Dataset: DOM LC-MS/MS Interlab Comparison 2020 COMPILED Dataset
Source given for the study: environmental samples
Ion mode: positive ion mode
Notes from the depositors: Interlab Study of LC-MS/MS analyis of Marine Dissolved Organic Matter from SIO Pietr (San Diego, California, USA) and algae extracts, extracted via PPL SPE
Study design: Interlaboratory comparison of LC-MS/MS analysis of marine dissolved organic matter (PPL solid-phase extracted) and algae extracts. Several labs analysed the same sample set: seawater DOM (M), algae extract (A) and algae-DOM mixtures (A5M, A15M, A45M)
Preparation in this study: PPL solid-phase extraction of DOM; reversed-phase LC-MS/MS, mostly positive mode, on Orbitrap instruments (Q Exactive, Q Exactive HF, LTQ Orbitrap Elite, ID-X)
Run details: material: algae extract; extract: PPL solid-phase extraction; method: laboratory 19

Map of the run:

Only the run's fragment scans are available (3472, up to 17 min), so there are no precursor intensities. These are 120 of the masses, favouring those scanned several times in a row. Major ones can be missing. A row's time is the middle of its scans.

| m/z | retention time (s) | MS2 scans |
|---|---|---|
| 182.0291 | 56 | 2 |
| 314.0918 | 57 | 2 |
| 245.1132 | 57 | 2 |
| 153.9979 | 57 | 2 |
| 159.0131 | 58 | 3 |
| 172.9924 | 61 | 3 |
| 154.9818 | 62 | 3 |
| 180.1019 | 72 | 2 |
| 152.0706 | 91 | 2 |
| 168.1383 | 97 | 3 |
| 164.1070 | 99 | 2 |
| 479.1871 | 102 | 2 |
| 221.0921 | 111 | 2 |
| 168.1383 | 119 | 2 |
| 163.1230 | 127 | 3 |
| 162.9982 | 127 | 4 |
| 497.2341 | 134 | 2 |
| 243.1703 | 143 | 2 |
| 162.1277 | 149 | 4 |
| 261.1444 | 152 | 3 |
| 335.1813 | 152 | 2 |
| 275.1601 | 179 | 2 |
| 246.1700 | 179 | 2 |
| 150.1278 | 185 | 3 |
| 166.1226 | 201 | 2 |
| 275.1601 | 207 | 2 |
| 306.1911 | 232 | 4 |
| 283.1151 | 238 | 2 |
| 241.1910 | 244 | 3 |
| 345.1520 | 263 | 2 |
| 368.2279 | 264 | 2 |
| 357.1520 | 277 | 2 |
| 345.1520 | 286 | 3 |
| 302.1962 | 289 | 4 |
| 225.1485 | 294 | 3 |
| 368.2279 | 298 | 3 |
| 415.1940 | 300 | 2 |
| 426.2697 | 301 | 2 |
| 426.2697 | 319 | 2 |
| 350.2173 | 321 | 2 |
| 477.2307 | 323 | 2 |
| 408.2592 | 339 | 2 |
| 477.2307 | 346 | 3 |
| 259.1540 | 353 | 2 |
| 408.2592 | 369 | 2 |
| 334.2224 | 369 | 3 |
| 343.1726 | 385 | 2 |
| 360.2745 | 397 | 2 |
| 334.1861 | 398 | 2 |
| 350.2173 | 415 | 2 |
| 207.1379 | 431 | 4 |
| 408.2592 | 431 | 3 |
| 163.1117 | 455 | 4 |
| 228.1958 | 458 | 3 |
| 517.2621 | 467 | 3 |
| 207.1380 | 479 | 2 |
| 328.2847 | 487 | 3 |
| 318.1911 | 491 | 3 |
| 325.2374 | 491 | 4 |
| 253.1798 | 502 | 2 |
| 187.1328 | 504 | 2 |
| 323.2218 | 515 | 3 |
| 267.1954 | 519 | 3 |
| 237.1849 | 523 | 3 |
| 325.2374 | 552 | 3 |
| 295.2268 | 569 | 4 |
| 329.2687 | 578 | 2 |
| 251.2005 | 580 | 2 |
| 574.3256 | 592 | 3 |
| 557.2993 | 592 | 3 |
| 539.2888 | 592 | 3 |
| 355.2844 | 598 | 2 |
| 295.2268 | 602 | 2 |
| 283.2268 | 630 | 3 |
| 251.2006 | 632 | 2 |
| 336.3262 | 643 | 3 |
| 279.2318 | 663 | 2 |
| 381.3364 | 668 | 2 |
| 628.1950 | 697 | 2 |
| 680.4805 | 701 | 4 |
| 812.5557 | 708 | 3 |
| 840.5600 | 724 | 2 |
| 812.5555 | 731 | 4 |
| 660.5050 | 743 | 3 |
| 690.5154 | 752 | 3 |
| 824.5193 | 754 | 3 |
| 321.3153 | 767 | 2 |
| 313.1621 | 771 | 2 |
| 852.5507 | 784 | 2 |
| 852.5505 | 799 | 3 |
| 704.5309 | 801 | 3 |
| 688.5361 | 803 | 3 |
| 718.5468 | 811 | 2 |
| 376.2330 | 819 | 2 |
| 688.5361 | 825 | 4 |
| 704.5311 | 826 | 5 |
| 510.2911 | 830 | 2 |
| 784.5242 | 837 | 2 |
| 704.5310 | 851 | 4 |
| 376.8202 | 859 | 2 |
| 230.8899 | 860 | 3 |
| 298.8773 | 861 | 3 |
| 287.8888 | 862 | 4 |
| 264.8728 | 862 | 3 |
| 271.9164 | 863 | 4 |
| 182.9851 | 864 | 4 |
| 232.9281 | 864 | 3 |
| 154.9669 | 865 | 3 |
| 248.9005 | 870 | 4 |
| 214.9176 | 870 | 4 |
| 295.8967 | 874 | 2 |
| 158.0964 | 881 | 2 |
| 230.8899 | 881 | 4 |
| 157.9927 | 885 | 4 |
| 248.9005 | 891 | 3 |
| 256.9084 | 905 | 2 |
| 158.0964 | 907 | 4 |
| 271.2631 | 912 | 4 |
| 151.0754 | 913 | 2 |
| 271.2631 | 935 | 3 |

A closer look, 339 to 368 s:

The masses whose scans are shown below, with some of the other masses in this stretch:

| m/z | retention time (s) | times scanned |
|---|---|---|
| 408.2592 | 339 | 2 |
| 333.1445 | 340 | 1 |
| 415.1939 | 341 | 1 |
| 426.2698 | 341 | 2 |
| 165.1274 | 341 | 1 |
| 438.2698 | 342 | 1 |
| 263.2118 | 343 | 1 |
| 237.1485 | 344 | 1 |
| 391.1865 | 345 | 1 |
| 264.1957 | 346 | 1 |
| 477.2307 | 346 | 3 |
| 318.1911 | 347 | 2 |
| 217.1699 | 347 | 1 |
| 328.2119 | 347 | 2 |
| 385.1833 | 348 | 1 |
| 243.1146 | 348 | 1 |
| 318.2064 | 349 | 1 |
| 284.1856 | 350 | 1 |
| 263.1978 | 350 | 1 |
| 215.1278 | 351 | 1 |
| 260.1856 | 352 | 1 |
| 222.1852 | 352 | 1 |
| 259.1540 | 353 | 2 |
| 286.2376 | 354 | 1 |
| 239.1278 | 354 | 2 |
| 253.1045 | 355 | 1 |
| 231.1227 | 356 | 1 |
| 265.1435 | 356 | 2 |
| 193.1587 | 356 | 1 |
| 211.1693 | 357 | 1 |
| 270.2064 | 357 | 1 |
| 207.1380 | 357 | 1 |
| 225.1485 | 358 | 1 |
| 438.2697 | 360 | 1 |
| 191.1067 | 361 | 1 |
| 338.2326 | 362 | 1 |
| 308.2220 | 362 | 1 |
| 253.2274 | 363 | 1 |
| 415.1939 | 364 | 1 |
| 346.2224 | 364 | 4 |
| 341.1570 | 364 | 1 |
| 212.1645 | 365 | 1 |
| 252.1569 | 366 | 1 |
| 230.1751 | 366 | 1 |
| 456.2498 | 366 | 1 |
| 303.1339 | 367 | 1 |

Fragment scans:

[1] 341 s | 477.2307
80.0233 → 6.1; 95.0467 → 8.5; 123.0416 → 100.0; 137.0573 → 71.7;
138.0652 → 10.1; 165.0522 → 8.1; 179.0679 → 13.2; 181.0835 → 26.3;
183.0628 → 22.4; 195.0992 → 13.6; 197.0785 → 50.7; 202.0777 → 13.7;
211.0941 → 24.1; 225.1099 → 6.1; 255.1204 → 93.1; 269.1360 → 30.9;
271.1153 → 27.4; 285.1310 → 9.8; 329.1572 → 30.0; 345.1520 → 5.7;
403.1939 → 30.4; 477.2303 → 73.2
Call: Best ion formula, uncertain: C20H38NaO11+.
Fragment ions:
- 95.0467 = C4H8NaO+
- 123.0416 = C5H8NaO2+
- 137.0573 = C6H10NaO2+
- 165.0522 = C7H10NaO3+
- 179.0679 = C8H12NaO3+
- 181.0835 = C8H14NaO3+
- 183.0628 = C7H12NaO4+
- 195.0992 = C9H16NaO3+
- 197.0785 = C8H14NaO4+
- 211.0941 = C9H16NaO4+
- 225.1099 = C10H18NaO4+
- 255.1204 = C11H20NaO5+
- 269.1360 = C12H22NaO5+
- 271.1153 = C11H20NaO6+
- 285.1310 = C12H22NaO6+
- 329.1572 = C14H26NaO7+
- 345.1520 = C14H26NaO8+
- 403.1939 = C17H32NaO9+ loss of C3H6O2
- 477.2303 = C20H38NaO11+ (precursor)

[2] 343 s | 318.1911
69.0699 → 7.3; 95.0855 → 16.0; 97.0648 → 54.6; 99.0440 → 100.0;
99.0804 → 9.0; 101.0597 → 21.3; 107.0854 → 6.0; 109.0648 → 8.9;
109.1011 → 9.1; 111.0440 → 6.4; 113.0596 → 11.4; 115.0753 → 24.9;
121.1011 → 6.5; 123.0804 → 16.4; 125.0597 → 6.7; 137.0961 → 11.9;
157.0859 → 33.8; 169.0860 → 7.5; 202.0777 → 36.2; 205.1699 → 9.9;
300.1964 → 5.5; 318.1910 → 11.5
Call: Ion C15H28NO6+, likely [M+NH4]+ of C15H24O6; structure open. This scan alone may not settle the call.
Fragment ions:
- 69.0699 = C5H9+
- 95.0855 = C7H11+
- 97.0648 = C6H9O+
- 99.0440 = C5H7O2+
- 99.0804 = C6H11O+
- 101.0597 = C5H9O2+
- 107.0854 = C8H11+
- 109.0648 = C7H9O+
- 109.1011 = C8H13+
- 111.0440 = C6H7O2+
- 113.0596 = C6H9O2+
- 115.0753 = C6H11O2+
- 125.0597 = C7H9O2+
- 157.0859 = C8H13O3+
- 169.0860 = C9H13O3+
- 318.1910 = C15H28NO6+ (precursor)

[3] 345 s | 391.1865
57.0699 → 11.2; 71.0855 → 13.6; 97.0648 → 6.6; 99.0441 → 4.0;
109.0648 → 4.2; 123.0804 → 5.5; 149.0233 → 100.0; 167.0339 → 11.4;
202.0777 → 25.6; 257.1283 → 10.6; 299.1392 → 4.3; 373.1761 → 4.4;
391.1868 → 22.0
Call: Ion C20H27N2O6+, likely [M+H]+ of C20H26N2O6; structure open. This scan alone may not settle the call.
Fragment ions:
- 57.0699 = C4H9+
- 71.0855 = C5H11+
- 97.0648 = C6H9O+
- 99.0441 = C5H7O2+
- 109.0648 = C7H9O+
- 149.0233 = C8H5O3+
- 167.0339 = C8H7O4+
- 257.1283 = C15H17N2O2+
- 299.1392 = C17H19N2O3+ loss of C3H8O3
- 373.1761 = C20H25N2O5+ loss of H2O
- 391.1868 = C20H27N2O6+ (precursor)

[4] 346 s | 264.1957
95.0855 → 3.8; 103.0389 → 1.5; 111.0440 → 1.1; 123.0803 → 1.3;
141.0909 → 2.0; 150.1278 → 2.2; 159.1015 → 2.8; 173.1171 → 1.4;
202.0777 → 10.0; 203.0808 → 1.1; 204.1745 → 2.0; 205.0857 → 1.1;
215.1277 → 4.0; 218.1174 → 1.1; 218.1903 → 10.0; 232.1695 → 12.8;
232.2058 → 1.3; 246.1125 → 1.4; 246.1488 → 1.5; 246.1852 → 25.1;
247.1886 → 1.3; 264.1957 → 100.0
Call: Ion C16H26NO2+, likely [M+H]+ of C16H25NO2; structure open.
Chance of each structure for C16H25NO2 [M+H]+:
- Lycodoline, CC1CC2CC(=O)C3CCCN4CCCC2(O)C34C1, p=0.10
- Fawcettimine, CC1CC2CC(=O)C3CCCN4CCCC23C4(O)C1, p=0.08
- CC1CC(O)C23CCCN4CCCC42C(=O)CC3C1, p=0.04
- CC1CCC2(O)N3CCCC4C(=O)CC1C42CCC3, p=0.03
- something else, p=0.75
Fragment ions:
- 95.0855 = C7H11+
- 111.0440 = C6H7O2+
- 141.0909 = C8H13O2+
- 150.1278 = C10H16N+
- 204.1745 = C14H22N+ loss of C2H4O2
- 218.1903 = C15H24N+ loss of CH2O2
- 232.1695 = C15H22NO+ loss of CH4O
- 246.1852 = C16H24NO+ loss of H2O
- 264.1957 = C16H26NO2+ (precursor)

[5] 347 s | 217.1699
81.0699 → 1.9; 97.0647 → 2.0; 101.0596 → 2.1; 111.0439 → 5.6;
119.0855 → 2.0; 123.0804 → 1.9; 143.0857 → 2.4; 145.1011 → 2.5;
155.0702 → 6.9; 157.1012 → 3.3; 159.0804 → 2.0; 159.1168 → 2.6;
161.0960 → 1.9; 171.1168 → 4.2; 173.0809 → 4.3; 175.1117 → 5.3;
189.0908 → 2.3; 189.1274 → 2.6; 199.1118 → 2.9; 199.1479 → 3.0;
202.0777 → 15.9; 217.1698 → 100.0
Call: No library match. Formula: undetermined. By mass alone: 171.1168 C13H15+, 159.1168 C12H15+, 157.1012 C12H13+, 145.1011 C11H13+, 143.0857 C11H11+, 119.0855 C9H11+, 81.0699 C6H9+.

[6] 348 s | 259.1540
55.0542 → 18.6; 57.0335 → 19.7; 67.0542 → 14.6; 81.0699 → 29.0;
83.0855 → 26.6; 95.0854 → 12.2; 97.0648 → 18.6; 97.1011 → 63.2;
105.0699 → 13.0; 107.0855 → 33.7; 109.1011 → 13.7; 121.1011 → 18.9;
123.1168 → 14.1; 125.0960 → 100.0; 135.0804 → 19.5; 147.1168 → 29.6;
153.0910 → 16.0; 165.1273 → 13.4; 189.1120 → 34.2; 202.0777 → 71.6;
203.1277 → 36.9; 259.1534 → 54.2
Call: Ion C13H23O5+, likely [M+H]+ of C13H22O5; structure open.
Fragment ions:
- 55.0542 = C4H7+
- 57.0335 = C3H5O+
- 67.0542 = C5H7+
- 81.0699 = C6H9+
- 83.0855 = C6H11+
- 95.0854 = C7H11+
- 97.0648 = C6H9O+
- 97.1011 = C7H13+
- 105.0699 = C8H9+
- 107.0855 = C8H11+
- 109.1011 = C8H13+
- 135.0804 = C9H11O+
- 147.1168 = C11H15+
- 153.0910 = C9H13O2+
- 165.1273 = C11H17O+ loss of C2H6O4
- 189.1120 = C9H17O4+ loss of C4H6O
- 203.1277 = C10H19O4+ loss of C3H4O
- 259.1534 = C13H23O5+ (precursor)

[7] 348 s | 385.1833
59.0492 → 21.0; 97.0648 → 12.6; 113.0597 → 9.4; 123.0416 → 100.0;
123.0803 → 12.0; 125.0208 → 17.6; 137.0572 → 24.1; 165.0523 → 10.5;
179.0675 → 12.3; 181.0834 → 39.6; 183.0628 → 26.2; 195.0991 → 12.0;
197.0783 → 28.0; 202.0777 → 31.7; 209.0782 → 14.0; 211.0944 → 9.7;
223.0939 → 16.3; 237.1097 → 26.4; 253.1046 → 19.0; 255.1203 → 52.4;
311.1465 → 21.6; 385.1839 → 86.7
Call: Best ion formula, uncertain: C17H30NaO8+.
Fragment ions:
- 59.0492 = C3H7O+
- 97.0648 = C6H9O+
- 113.0597 = C6H9O2+
- 123.0416 = C5H8NaO2+
- 125.0208 = C4H6NaO3+
- 137.0572 = C6H10NaO2+
- 165.0523 = C7H10NaO3+
- 179.0675 = C8H12NaO3+
- 181.0834 = C8H14NaO3+
- 183.0628 = C7H12NaO4+
- 195.0991 = C9H16NaO3+
- 197.0783 = C8H14NaO4+
- 209.0782 = C9H14NaO4+
- 211.0944 = C9H16NaO4+
- 223.0939 = C10H16NaO4+
- 237.1097 = C11H18NaO4+
- 253.1046 = C11H18NaO5+
- 255.1203 = C11H20NaO5+
- 311.1465 = C14H24NaO6+ loss of C3H6O2
- 385.1839 = C17H30NaO8+ (precursor)

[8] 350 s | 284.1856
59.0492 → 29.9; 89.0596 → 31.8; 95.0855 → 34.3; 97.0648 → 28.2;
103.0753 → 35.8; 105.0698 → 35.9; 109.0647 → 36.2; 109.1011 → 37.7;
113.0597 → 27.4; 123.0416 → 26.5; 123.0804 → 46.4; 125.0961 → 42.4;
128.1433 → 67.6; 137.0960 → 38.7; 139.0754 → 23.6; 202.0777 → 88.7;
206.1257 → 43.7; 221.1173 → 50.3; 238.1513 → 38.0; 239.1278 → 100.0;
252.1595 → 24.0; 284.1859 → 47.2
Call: The ion is C15H26NO4+.
Fragment ions:
- 59.0492 = C3H7O+
- 95.0855 = C7H11+
- 97.0648 = C6H9O+
- 103.0753 = C5H11O2+
- 105.0698 = C8H9+
- 109.0647 = C7H9O+
- 109.1011 = C8H13+
- 113.0597 = C6H9O2+
- 139.0754 = C8H11O2+
- 221.1173 = C13H17O3+
- 239.1278 = C13H19O4+ loss of C2H7N
- 252.1595 = C14H22NO3+ loss of CH4O
- 284.1859 = C15H26NO4+ (precursor)

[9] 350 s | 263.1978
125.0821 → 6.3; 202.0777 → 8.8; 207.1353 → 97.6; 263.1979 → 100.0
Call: Ion C13H23N6+, likely [M+H]+ of C13H22N6; structure open. Class: Triazines.
Chance of each structure for C13H22N6 [M+H]+:
- CC(C)(C)Nc1nc(NC2CC2)nc(NC2CC2)n1 (in silico), p=0.16
- C=CCNc1nc(NCC=C)nc(NC(C)(C)C)n1 (in silico), p=0.03
- something else, p=0.81
Fragment ions:
- 125.0821 = C5H9N4+
- 207.1353 = C9H15N6+ loss of C4H8
- 263.1979 = C13H23N6+ (precursor)

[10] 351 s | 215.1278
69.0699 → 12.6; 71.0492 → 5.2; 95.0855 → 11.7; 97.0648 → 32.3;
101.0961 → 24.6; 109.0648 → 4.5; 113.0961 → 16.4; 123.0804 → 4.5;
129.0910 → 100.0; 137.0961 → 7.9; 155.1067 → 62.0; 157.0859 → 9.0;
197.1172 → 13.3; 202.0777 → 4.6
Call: The ion is C11H19O4+.
Fragment ions:
- 69.0699 = C5H9+
- 71.0492 = C4H7O+
- 95.0855 = C7H11+
- 97.0648 = C6H9O+
- 101.0961 = C6H13O+
- 109.0648 = C7H9O+
- 113.0961 = C7H13O+
- 129.0910 = C7H13O2+ loss of C4H6O2
- 155.1067 = C9H15O2+ loss of C2H4O2
- 157.0859 = C8H13O3+ loss of C3H6O
- 197.1172 = C11H17O3+ loss of H2O

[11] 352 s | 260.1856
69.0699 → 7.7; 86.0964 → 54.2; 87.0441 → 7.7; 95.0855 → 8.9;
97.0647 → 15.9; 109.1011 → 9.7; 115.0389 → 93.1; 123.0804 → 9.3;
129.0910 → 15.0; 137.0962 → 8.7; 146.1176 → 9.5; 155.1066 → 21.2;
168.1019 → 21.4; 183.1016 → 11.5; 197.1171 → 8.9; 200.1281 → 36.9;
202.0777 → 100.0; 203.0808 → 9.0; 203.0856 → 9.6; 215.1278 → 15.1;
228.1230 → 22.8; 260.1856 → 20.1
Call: Best ion formula, uncertain: C13H26NO4+.
Fragment ions:
- 69.0699 = C5H9+
- 86.0964 = C5H12N+
- 87.0441 = C4H7O2+
- 95.0855 = C7H11+
- 97.0647 = C6H9O+
- 109.1011 = C8H13+
- 115.0389 = C5H7O3+
- 129.0910 = C7H13O2+
- 146.1176 = C7H16NO2+
- 155.1066 = C9H15O2+
- 183.1016 = C10H15O3+
- 197.1171 = C11H17O3+
- 200.1281 = C10H18NO3+ loss of C3H8O
- 215.1278 = C11H19O4+ loss of C2H7N
- 260.1856 = C13H26NO4+ (precursor)

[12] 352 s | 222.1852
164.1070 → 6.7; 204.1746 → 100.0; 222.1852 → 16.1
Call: Ion C14H24NO+, likely [M+H]+ of C14H23NO; structure open.
Fragment ions:
- 164.1070 = C10H14NO+ loss of C4H10
- 204.1746 = C14H22N+ loss of H2O
- 222.1852 = C14H24NO+ (precursor)

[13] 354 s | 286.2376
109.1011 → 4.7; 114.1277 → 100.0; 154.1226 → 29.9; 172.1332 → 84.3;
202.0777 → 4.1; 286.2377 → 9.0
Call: Ion C16H32NO3+, likely [M+H]+ of C16H31NO3; structure open.
Fragment ions:
- 109.1011 = C8H13+
- 114.1277 = C7H16N+
- 154.1226 = C9H16NO+
- 172.1332 = C9H18NO2+
- 286.2377 = C16H32NO3+ (precursor)

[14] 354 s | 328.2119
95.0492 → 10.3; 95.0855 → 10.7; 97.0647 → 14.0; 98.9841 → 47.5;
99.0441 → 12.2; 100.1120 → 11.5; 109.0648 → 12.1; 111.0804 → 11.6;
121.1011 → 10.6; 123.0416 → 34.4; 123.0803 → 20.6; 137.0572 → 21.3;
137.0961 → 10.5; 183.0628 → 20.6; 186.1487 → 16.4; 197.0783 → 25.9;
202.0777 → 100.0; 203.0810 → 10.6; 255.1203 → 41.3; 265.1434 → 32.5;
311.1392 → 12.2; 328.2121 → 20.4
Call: Best ion formula, uncertain: C17H30NO5+. This scan alone may not settle the call.

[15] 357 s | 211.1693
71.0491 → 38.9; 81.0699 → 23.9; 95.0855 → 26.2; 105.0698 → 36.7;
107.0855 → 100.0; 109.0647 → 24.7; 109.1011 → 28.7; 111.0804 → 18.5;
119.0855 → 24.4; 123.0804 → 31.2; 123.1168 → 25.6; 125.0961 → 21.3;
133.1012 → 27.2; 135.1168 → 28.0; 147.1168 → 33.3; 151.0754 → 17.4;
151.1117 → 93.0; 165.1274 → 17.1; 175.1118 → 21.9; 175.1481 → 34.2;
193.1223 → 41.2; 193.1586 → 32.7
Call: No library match. Formula: undetermined. Precursor loses H2O to 193.1586, 2 H2O to 175.1481, C2H6O to 165.1274. By mass alone: 165.1274 C11H17O+, 151.1117 C10H15O+, 135.1168 C10H15+, 111.0804 C7H11O+, 109.1011 C8H13+, 109.0647 C7H9O+, 107.0855 C8H11+, 95.0855 C7H11+, 81.0699 C6H9+, 71.0491 C4H7O+.

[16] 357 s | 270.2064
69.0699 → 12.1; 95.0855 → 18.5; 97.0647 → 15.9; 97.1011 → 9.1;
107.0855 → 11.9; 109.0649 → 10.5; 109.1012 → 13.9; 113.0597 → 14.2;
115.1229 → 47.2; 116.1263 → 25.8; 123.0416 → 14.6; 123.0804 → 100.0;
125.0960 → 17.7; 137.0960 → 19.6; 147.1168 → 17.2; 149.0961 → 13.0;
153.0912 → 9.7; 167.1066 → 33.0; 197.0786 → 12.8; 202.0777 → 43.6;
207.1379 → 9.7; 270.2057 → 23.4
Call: Best ion formula, uncertain: C15H28NO3+.
Fragment ions:
- 69.0699 = C5H9+
- 95.0855 = C7H11+
- 97.0647 = C6H9O+
- 97.1011 = C7H13+
- 107.0855 = C8H11+
- 109.0649 = C7H9O+
- 109.1012 = C8H13+
- 113.0597 = C6H9O2+
- 147.1168 = C11H15+
- 153.0912 = C9H13O2+
- 167.1066 = C10H15O2+
- 207.1379 = C13H19O2+
- 270.2057 = C15H28NO3+ (precursor)

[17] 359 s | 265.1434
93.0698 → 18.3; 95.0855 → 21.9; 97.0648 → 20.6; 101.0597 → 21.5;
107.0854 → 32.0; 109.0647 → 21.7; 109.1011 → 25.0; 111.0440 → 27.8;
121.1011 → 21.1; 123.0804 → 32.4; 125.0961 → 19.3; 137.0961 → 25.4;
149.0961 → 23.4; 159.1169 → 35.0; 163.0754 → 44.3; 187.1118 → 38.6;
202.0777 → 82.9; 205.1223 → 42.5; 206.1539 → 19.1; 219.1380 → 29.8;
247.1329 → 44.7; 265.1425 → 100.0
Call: Ion C15H21O4+, likely [M+H]+ of C15H20O4; structure open.
Fragment ions:
- 93.0698 = C7H9+
- 95.0855 = C7H11+
- 97.0648 = C6H9O+
- 101.0597 = C5H9O2+
- 107.0854 = C8H11+
- 109.0647 = C7H9O+
- 109.1011 = C8H13+
- 111.0440 = C6H7O2+
- 149.0961 = C10H13O+
- 159.1169 = C12H15+
- 163.0754 = C10H11O2+
- 187.1118 = C13H15O+ loss of C2H6O3
- 205.1223 = C13H17O2+ loss of C2H4O2
- 219.1380 = C14H19O2+ loss of CH2O2
- 247.1329 = C15H19O3+ loss of H2O
- 265.1425 = C15H21O4+ (precursor)

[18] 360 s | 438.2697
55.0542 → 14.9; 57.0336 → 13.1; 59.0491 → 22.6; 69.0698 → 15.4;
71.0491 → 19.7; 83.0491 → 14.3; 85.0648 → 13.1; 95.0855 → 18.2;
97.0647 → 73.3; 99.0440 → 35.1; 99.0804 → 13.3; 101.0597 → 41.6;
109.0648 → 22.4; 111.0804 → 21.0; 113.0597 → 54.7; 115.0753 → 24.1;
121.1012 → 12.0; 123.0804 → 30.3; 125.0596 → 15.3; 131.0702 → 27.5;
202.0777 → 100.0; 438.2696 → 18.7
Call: Ion C20H40NO9+, likely [M+NH4]+ of C20H36O9; structure open.
Fragment ions:
- 55.0542 = C4H7+
- 57.0336 = C3H5O+
- 59.0491 = C3H7O+
- 69.0698 = C5H9+
- 71.0491 = C4H7O+
- 83.0491 = C5H7O+
- 85.0648 = C5H9O+
- 95.0855 = C7H11+
- 97.0647 = C6H9O+
- 99.0440 = C5H7O2+
- 99.0804 = C6H11O+
- 101.0597 = C5H9O2+
- 109.0648 = C7H9O+
- 111.0804 = C7H11O+
- 113.0597 = C6H9O2+
- 115.0753 = C6H11O2+
- 125.0596 = C7H9O2+
- 131.0702 = C6H11O3+
- 438.2696 = C20H40NO9+ (precursor)

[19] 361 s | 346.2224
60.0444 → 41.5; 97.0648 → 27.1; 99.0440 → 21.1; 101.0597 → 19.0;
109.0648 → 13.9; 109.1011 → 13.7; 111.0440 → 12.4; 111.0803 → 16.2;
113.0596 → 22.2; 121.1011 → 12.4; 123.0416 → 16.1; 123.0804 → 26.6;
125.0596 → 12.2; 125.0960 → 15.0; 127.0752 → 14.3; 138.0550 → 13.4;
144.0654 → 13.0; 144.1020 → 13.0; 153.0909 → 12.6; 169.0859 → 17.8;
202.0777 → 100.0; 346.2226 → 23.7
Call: The ion is C17H32NO6+. This ion alone may not settle the call.
Fragment ions:
- 60.0444 = C2H6NO+
- 97.0648 = C6H9O+
- 99.0440 = C5H7O2+
- 101.0597 = C5H9O2+
- 109.0648 = C7H9O+
- 109.1011 = C8H13+
- 111.0440 = C6H7O2+
- 111.0803 = C7H11O+
- 113.0596 = C6H9O2+
- 125.0596 = C7H9O2+
- 127.0752 = C7H11O2+
- 138.0550 = C7H8NO2+
- 144.0654 = C6H10NO3+
- 144.1020 = C7H14NO2+
- 153.0909 = C9H13O2+
- 169.0859 = C9H13O3+
- 346.2226 = C17H32NO6+ (precursor)

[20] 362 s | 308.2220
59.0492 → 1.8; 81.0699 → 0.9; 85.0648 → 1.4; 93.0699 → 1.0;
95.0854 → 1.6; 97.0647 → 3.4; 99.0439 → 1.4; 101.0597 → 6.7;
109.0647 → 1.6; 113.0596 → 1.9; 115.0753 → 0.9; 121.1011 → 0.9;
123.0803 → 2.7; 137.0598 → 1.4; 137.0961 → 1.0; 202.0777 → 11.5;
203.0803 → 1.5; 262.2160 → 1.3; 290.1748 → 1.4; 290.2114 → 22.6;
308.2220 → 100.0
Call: Ion C18H30NO3+, likely [M+H]+ of C18H29NO3; structure open.
Fragment ions:
- 59.0492 = C3H7O+
- 81.0699 = C6H9+
- 85.0648 = C5H9O+
- 93.0699 = C7H9+
- 95.0854 = C7H11+
- 97.0647 = C6H9O+
- 99.0439 = C5H7O2+
- 101.0597 = C5H9O2+
- 109.0647 = C7H9O+
- 113.0596 = C6H9O2+
- 115.0753 = C6H11O2+
- 137.0598 = C8H9O2+
- 262.2160 = C17H28NO+ loss of CH2O2
- 290.2114 = C18H28NO2+ loss of H2O
- 308.2220 = C18H30NO3+ (precursor)

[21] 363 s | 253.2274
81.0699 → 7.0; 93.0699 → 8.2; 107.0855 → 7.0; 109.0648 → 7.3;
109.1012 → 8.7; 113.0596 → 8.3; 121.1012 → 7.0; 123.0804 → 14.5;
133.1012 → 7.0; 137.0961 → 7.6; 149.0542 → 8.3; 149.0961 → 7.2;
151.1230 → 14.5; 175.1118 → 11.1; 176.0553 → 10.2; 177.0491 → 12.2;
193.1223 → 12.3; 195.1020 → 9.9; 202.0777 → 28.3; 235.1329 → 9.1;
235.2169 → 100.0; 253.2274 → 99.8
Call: Best ion formula, uncertain: C15H29N2O+.
Fragment ions:
- 81.0699 = C6H9+
- 93.0699 = C7H9+
- 107.0855 = C8H11+
- 109.0648 = C7H9O+
- 109.1012 = C8H13+
- 133.1012 = C10H13+
- 151.1230 = C9H15N2+
- 235.2169 = C15H27N2+ loss of H2O
- 253.2274 = C15H29N2O+ (precursor)

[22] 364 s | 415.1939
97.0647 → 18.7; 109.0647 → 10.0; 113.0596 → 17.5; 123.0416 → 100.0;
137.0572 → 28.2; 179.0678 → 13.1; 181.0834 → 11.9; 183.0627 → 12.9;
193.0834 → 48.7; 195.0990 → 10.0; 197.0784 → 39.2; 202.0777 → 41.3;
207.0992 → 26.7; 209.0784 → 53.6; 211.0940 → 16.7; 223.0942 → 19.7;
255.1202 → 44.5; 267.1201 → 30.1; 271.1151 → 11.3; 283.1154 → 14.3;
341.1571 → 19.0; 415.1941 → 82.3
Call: Ion C18H32NaO9+, likely [M+Na]+ of C18H32O9; structure open.
Fragment ions:
- 97.0647 = C6H9O+
- 109.0647 = C7H9O+
- 113.0596 = C6H9O2+
- 123.0416 = C5H8NaO2+
- 137.0572 = C6H10NaO2+
- 179.0678 = C8H12NaO3+
- 181.0834 = C8H14NaO3+
- 183.0627 = C7H12NaO4+
- 193.0834 = C9H14NaO3+
- 195.0990 = C9H16NaO3+
- 197.0784 = C8H14NaO4+
- 207.0992 = C10H16NaO3+
- 209.0784 = C9H14NaO4+
- 211.0940 = C9H16NaO4+
- 223.0942 = C10H16NaO4+
- 255.1202 = C11H20NaO5+
- 267.1201 = C12H20NaO5+
- 271.1151 = C11H20NaO6+
- 283.1154 = C12H20NaO6+
- 341.1571 = C15H26NaO7+ loss of C3H6O2
- 415.1941 = C18H32NaO9+ (precursor)

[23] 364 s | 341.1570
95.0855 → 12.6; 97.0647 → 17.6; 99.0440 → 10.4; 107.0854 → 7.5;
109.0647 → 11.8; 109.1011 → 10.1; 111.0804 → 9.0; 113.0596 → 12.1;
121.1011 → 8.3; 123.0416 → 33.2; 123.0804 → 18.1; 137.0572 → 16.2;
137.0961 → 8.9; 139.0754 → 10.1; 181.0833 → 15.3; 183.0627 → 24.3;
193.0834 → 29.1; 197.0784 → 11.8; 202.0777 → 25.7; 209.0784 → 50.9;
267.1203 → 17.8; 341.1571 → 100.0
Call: Ion C15H26NaO7+, likely [M+Na]+ of C15H26O7; structure open.
Fragment ions:
- 95.0855 = C7H11+
- 97.0647 = C6H9O+
- 99.0440 = C5H7O2+
- 107.0854 = C8H11+
- 109.0647 = C7H9O+
- 109.1011 = C8H13+
- 111.0804 = C7H11O+
- 113.0596 = C6H9O2+
- 123.0416 = C5H8NaO2+
- 137.0572 = C6H10NaO2+
- 139.0754 = C8H11O2+
- 181.0833 = C8H14NaO3+
- 183.0627 = C7H12NaO4+
- 193.0834 = C9H14NaO3+
- 197.0784 = C8H14NaO4+
- 209.0784 = C9H14NaO4+
- 267.1203 = C12H20NaO5+ loss of C3H6O2
- 341.1571 = C15H26NaO7+ (precursor)

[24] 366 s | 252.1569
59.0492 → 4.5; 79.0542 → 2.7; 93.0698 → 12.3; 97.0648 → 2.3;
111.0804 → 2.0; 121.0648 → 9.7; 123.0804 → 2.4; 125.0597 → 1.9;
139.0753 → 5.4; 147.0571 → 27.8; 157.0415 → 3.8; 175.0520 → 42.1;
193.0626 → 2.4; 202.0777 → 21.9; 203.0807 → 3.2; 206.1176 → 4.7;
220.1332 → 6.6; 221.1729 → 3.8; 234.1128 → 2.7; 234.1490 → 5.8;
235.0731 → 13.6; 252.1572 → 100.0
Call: The ion is C12H23NNaO3+. This ion alone may not settle the call.

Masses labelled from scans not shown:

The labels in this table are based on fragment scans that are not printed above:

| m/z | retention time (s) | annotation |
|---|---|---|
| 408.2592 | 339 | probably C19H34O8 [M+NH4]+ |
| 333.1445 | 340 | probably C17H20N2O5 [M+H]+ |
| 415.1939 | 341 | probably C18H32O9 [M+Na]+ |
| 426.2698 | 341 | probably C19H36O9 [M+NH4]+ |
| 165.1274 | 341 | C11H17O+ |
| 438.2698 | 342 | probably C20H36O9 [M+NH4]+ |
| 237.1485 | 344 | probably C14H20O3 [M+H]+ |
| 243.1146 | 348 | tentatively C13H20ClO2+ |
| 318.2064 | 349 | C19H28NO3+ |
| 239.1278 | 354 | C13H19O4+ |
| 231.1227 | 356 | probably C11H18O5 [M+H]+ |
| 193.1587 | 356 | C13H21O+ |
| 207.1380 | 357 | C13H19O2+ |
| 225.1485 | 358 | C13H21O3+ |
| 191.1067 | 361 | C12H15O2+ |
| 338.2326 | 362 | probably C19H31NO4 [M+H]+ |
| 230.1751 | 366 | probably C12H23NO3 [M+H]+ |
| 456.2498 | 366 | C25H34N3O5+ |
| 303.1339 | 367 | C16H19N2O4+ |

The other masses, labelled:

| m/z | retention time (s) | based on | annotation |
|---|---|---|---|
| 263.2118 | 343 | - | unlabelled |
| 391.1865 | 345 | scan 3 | probably C20H26N2O6 [M+H]+ |
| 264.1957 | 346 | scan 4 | probably C16H25NO2 [M+H]+ |
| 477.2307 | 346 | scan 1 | tentatively C20H38NaO11+ |
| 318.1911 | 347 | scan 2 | probably C15H24O6 [M+NH4]+ |
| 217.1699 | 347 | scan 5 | unlabelled |
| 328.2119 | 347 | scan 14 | tentatively C17H30NO5+ |
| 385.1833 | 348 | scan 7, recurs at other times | tentatively C17H30NaO8+ (perhaps background, or a peak's tail) |
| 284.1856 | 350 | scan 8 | C15H26NO4+ |
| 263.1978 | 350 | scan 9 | probably C13H22N6 [M+H]+ |
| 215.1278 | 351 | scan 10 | C11H19O4+ |
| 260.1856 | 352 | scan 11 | tentatively C13H26NO4+ |
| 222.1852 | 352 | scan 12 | probably C14H23NO [M+H]+ |
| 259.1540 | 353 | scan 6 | probably C13H22O5 [M+H]+ |
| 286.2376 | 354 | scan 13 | probably C16H31NO3 [M+H]+ |
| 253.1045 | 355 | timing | probably [M+Na]+ of the molecule that gives 231.1227 (C11H18O5) |
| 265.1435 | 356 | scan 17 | probably C15H20O4 [M+H]+ |
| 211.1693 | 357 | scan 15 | unlabelled |
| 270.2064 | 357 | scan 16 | tentatively C15H28NO3+ |
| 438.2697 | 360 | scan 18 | probably C20H36O9 [M+NH4]+ |
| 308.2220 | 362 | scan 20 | probably C18H29NO3 [M+H]+ |
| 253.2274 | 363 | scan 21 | tentatively C15H29N2O+ |
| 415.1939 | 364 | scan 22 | probably C18H32O9 [M+Na]+ |
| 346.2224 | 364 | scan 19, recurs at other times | probably C17H32NO6+ (perhaps background, or a peak's tail) |
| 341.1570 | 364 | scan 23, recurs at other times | probably C15H26O7 [M+Na]+ (perhaps background, or a peak's tail) |
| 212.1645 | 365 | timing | probably [M+H-H2O]+ of the molecule that gives 230.1751 (C12H23NO3) |
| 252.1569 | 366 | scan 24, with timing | probably [M+Na]+ of the molecule that gives 230.1751 (C12H23NO3) |

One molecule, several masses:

- At 356 s, 2 masses probably come from one molecule, C11H18O5: 231.1227 [M+H]+ and 253.1045 [M+Na]+.
- At 366 s, 3 masses probably come from one molecule, C12H23NO3: 230.1751 [M+H]+, 252.1569 [M+Na]+ and 212.1645 [M+H-H2O]+.